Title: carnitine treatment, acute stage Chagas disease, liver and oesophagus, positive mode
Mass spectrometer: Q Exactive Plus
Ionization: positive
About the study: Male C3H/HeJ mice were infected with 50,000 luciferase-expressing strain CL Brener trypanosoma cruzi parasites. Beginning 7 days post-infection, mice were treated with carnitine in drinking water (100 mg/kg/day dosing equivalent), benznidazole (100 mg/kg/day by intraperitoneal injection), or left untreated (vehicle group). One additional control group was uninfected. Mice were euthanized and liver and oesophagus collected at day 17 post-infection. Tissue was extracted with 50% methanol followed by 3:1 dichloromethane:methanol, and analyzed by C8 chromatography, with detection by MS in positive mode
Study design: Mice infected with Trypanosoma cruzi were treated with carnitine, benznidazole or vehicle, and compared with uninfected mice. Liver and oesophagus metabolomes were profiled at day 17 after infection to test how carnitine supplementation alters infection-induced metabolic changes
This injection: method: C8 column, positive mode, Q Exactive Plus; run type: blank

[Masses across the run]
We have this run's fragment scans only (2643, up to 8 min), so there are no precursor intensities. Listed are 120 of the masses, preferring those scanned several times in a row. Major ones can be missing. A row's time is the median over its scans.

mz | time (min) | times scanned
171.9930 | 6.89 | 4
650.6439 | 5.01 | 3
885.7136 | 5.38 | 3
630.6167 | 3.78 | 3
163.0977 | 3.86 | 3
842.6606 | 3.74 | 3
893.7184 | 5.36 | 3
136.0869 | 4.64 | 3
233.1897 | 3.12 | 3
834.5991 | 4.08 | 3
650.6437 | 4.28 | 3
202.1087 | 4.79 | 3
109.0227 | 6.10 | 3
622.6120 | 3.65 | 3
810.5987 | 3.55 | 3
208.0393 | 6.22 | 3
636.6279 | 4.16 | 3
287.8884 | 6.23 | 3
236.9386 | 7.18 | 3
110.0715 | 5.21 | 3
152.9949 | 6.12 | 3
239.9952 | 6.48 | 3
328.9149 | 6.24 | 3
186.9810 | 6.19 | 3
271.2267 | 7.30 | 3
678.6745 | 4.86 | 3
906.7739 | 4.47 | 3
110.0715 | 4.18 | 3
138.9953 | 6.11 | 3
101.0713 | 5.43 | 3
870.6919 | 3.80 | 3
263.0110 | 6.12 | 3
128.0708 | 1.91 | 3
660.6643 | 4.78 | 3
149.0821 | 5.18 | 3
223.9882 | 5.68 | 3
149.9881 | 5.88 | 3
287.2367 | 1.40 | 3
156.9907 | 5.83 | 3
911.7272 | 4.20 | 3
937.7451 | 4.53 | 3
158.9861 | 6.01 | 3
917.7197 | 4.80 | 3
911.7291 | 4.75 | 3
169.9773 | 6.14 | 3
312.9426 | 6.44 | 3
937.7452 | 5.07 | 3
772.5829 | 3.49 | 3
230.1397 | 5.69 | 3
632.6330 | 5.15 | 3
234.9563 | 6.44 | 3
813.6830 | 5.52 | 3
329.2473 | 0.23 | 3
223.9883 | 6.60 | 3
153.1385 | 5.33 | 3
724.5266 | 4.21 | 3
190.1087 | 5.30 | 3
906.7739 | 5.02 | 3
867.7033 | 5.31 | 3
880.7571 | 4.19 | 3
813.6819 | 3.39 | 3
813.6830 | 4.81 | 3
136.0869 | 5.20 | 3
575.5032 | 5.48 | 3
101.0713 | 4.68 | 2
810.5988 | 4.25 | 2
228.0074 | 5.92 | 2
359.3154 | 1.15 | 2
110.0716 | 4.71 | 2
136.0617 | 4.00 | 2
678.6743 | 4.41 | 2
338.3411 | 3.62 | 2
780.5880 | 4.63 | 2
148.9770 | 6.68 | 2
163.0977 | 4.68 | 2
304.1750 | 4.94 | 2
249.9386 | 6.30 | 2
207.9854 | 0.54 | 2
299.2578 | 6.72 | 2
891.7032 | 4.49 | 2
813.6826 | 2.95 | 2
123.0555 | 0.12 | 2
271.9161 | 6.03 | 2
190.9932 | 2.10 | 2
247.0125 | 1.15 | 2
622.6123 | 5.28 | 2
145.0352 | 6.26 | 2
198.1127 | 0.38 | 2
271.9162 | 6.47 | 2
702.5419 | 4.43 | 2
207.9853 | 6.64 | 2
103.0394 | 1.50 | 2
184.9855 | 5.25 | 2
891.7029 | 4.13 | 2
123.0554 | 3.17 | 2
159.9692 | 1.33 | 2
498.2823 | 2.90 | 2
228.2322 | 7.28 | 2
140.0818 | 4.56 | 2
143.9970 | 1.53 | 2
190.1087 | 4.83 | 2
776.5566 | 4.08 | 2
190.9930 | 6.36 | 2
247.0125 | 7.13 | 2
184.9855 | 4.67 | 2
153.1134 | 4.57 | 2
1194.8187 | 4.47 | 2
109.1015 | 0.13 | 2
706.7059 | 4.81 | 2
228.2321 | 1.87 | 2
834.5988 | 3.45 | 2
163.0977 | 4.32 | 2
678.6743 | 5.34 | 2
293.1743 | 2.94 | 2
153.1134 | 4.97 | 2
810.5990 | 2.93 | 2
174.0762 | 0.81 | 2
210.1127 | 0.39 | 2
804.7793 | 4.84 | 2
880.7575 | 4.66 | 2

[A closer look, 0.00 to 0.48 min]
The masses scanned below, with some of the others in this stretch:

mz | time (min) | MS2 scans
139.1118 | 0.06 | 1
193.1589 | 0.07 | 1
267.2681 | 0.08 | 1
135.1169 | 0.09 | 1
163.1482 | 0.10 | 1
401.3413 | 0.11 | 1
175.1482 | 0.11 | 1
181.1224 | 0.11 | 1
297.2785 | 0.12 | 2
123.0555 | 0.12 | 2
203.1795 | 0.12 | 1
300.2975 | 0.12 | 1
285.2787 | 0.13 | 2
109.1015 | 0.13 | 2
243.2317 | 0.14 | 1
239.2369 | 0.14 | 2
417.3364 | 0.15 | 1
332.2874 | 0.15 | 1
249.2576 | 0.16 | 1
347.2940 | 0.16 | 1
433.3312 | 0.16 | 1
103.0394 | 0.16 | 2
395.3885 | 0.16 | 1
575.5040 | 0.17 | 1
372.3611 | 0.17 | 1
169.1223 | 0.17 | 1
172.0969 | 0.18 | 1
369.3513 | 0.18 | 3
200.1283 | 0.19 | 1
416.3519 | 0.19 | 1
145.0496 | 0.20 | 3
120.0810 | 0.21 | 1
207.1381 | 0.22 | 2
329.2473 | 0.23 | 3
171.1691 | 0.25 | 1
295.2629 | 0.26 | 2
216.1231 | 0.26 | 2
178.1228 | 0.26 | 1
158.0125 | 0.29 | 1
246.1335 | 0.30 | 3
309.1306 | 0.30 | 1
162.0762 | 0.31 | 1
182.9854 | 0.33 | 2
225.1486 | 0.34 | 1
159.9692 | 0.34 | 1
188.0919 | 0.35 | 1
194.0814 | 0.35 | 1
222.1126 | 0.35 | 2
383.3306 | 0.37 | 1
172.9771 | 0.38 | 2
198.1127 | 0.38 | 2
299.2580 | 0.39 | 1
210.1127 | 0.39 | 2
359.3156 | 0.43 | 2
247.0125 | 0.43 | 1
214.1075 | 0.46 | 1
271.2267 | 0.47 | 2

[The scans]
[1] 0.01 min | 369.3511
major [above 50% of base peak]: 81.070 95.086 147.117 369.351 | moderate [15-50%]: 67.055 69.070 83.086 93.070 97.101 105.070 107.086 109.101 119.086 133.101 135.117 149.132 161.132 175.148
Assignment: Composition C27H45+; not identified further. (p = 1.00) Likely class: Steroids and steroid derivatives.

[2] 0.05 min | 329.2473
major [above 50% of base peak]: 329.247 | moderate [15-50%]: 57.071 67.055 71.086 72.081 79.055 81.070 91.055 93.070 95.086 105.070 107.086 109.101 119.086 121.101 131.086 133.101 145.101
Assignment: Assigned ions: 119.086 C9H11+, 95.086 C7H11+, 93.070 C7H9+, 91.055 C7H7+, 81.070 C6H9+, 67.055 C5H7+. Composition C22H33O2+; not identified further. (p = 1.00)

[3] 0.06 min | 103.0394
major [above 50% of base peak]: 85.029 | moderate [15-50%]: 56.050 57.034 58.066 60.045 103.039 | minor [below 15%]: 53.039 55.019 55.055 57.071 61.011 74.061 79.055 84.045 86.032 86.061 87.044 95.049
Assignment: Neutral losses: H2O to 85.029, CH2O2 to 57.034. Peaks explained: 85.029 C4H5O2+, 57.034 C3H5O+, 55.019 C3H3O+. Ion C4H7O3+, likely [M+H]+ of C4H6O3; structure open. (p = 0.70)

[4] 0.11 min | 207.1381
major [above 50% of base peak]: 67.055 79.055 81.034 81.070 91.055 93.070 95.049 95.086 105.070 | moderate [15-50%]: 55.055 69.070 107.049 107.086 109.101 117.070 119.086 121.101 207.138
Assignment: Fragments: 95.086 C7H11+, 93.070 C7H9+, 91.055 C7H7+, 81.070 C6H9+, 79.055 C6H7+, 67.055 C5H7+. The ion is best explained as C13H19O2+.

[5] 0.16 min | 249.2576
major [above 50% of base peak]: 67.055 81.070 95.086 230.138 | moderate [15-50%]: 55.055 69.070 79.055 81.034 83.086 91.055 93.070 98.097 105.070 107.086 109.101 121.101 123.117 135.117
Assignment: Fragments: 95.086 C7H11+, 81.070 C6H9+, 67.055 C5H7+. Composition C18H33+; not identified further. (p = 1.00)

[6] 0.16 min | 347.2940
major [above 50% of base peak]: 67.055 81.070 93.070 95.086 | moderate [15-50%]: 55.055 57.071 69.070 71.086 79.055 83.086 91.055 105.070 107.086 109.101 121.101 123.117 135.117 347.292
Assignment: Peaks explained: 121.101 C9H13+, 107.086 C8H11+, 95.086 C7H11+, 93.070 C7H9+, 81.070 C6H9+, 67.055 C5H7+. Composition C23H39O2+; not identified further. (p = 0.99)

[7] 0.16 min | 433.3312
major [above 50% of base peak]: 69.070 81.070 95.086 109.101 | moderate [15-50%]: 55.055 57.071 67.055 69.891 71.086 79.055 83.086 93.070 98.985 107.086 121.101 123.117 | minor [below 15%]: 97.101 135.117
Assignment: Assigned product ions: 109.101 C8H13+, 95.086 C7H11+, 81.070 C6H9+, 69.070 C5H9+. Composition C27H45O4+; not identified further. (p = 1.00) Likely class: Steroids and steroid derivatives.

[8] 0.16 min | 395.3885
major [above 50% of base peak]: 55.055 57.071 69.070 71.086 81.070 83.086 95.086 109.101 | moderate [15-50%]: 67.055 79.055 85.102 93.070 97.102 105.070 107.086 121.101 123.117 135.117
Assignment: Assigned product ions: 81.070 C6H9+, 69.070 C5H9+, 57.071 C4H9+. Composition C26H51O2+; not identified further. (p = 0.98)

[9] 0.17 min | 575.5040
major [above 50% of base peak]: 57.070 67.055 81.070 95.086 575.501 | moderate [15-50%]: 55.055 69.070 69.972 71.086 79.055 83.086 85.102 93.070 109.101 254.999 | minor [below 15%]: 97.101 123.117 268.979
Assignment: Assigned ions: 109.101 C8H13+, 95.086 C7H11+, 81.070 C6H9+, 71.086 C5H11+, 67.055 C5H7+, 57.070 C4H9+. Ion C37H67O4+, likely [M+H-H2O]+ of C37H68O5; structure open. (p = 0.91) Likely class: Glycerolipids.

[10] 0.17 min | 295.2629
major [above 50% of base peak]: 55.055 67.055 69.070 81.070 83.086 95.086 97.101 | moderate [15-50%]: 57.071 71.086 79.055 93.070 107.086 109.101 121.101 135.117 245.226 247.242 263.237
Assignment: Neutral losses: CH4O to 263.237. Tentatively the lipid FA 18:1;O methyl ester (C19H36O3, [M+H-H2O]+). (p = 0.66)

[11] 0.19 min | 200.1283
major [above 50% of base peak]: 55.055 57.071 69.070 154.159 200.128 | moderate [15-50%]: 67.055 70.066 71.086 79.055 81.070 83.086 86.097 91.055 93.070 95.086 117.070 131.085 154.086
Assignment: Assigned ions: 69.070 C5H9+, 55.055 C4H7+. Composition C10H18NO3+; not identified further. (p = 0.91)

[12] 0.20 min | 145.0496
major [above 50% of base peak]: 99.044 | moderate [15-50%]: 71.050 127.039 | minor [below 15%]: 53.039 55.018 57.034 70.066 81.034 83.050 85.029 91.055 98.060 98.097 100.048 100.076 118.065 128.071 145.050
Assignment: Assigned product ions: 99.044 C5H7O2+, 71.050 C4H7O+. Composition C6H9O4+; not identified further. (p = 1.00)

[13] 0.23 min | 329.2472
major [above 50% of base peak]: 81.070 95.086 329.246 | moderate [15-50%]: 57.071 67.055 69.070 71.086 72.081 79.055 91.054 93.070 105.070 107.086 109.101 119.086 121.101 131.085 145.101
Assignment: Small ions: 95.086 C7H11+, 93.070 C7H9+, 81.070 C6H9+, 72.081 C4H10N+, 67.055 C5H7+.

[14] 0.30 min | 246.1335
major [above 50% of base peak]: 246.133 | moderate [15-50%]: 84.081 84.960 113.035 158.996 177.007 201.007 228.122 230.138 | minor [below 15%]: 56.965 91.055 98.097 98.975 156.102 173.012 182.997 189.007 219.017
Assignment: Neutral losses: H2O to 228.122, C6H10O5 to 84.081. Ion formula probably C11H20NO5+. This scan alone may not settle the call.

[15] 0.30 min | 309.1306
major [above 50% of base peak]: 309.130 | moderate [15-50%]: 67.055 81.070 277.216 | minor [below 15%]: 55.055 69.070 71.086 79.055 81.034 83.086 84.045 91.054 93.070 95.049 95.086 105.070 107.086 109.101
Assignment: Composition C12H17N6O4+; not identified further. This ion alone may not settle the call. (p = 0.97)

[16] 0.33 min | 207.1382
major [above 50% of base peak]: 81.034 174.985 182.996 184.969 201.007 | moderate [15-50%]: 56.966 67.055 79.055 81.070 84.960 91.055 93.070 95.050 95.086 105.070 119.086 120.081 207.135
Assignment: Small ions: 105.070 C8H9+, 91.055 C7H7+, 81.070 C6H9+, 81.034 C5H5O+, 67.055 C5H7+.

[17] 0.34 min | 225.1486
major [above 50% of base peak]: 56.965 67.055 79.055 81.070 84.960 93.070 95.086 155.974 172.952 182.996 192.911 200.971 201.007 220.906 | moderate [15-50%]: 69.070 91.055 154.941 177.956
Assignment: Ion formula probably C13H21O3+. This scan alone may not settle the call.

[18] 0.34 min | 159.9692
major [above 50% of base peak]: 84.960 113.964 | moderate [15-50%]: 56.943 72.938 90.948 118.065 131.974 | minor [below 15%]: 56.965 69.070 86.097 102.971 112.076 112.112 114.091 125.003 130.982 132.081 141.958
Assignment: Probably not a sample metabolite as such: iron adduct ion, FeC3H6NO3+. (p = 0.97)

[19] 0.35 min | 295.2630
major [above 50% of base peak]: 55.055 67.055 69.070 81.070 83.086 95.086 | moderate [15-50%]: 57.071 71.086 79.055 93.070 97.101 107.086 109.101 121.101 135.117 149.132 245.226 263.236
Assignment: Fragments: 81.070 C6H9+, 69.070 C5H9+. Tentatively the lipid FA 18:1;O methyl ester (C19H36O3, [M+H-H2O]+). (p = 0.66)

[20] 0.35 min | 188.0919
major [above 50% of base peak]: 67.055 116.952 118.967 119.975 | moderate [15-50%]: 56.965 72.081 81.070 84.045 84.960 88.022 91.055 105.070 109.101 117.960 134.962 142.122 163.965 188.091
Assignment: Composition C8H14NO4+; not identified further. This scan alone may not settle the call. Much of the strong signal is not assigned to this ion.

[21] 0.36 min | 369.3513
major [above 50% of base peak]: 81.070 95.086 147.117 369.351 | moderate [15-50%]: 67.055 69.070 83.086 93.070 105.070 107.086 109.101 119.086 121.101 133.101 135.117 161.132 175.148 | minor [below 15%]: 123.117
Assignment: Assigned ions: 147.117 C11H15+, 95.086 C7H11+, 81.070 C6H9+. Composition C27H45+; not identified further. (p = 1.00) Likely class: Steroids and steroid derivatives.

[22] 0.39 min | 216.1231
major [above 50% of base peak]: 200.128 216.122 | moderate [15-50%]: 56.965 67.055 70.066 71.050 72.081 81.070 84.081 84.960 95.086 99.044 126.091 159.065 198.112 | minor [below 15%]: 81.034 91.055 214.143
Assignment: Neutral losses: H2O to 198.112, C5H8O4 to 84.081, C6H10O4 to 70.066. Fragment formulas: 198.112 C10H16NO3+, 126.091 C7H12NO+, 99.044 C5H7O2+, 84.081 C5H10N+, 72.081 C4H10N+, 70.066 C4H8N+. Ion formula probably C10H18NO4+. (p = 0.76)

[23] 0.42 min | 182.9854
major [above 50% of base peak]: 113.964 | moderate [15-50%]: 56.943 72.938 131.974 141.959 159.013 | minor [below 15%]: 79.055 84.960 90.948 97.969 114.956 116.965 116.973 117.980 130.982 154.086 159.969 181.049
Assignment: Probably not a sample metabolite as such: iron adduct ion, FeC5H7N2O2+. (p = 0.76)

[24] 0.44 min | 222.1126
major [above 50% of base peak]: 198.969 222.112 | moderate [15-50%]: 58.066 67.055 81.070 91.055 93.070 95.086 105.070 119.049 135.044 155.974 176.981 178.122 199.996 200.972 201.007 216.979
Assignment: Neutral losses: CO2 to 178.122, C5H7NO3 to 93.070. Ion formula probably C12H16NO3+. This scan alone may not settle the call. (p = 0.84)

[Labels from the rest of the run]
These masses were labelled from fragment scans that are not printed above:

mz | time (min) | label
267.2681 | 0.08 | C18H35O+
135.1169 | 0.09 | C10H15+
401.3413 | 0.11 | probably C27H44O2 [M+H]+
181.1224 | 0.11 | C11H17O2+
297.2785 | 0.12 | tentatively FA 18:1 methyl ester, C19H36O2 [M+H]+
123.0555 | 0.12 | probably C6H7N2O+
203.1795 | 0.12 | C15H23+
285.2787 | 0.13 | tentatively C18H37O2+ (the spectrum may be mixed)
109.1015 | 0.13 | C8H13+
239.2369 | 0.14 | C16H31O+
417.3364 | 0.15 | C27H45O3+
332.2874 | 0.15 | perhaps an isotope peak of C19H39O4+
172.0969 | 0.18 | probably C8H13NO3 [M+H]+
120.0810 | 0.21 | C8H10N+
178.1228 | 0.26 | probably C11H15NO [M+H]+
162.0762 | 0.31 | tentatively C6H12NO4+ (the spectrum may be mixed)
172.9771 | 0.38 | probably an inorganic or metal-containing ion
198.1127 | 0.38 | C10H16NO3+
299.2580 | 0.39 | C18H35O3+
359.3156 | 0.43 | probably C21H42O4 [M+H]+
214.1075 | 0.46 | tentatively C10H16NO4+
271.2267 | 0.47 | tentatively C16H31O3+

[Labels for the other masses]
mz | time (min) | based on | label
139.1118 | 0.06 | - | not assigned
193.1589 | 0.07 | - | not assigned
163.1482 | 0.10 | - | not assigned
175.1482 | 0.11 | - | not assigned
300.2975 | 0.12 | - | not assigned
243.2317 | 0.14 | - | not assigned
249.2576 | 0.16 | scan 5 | C18H33+
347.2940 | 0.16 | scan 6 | C23H39O2+
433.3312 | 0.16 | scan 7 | C27H45O4+
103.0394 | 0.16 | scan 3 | probably C4H6O3 [M+H]+
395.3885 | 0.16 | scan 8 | C26H51O2+
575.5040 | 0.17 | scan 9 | probably C37H68O5 [M+H-H2O]+
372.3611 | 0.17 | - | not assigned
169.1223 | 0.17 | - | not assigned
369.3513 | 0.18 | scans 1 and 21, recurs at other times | C27H45+ (perhaps background, or a peak's tail)
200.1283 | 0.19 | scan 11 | C10H18NO3+
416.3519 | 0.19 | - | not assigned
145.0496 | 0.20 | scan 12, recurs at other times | C6H9O4+ (perhaps background, or a peak's tail)
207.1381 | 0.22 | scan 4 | C13H19O2+
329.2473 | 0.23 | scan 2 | C22H33O2+
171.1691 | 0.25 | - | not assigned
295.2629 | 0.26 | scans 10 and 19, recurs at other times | tentatively FA 18:1;O methyl ester, C19H36O3 [M+H-H2O]+ (perhaps background, or a peak's tail)
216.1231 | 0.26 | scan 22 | tentatively C10H18NO4+
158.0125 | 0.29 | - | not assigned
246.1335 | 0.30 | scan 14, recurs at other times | tentatively C11H20NO5+ (perhaps background, or a peak's tail)
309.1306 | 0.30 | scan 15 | probably C12H17N6O4+
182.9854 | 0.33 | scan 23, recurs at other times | probably an iron adduct ion (perhaps background, or a peak's tail)
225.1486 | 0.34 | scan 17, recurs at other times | tentatively C13H21O3+ (perhaps background, or a peak's tail)
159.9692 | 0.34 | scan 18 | probably an iron adduct ion
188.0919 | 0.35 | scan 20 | probably C8H14NO4+ (the spectrum may be mixed)
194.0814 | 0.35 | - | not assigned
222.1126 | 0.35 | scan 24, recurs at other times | tentatively C12H16NO3+ (perhaps background, or a peak's tail)
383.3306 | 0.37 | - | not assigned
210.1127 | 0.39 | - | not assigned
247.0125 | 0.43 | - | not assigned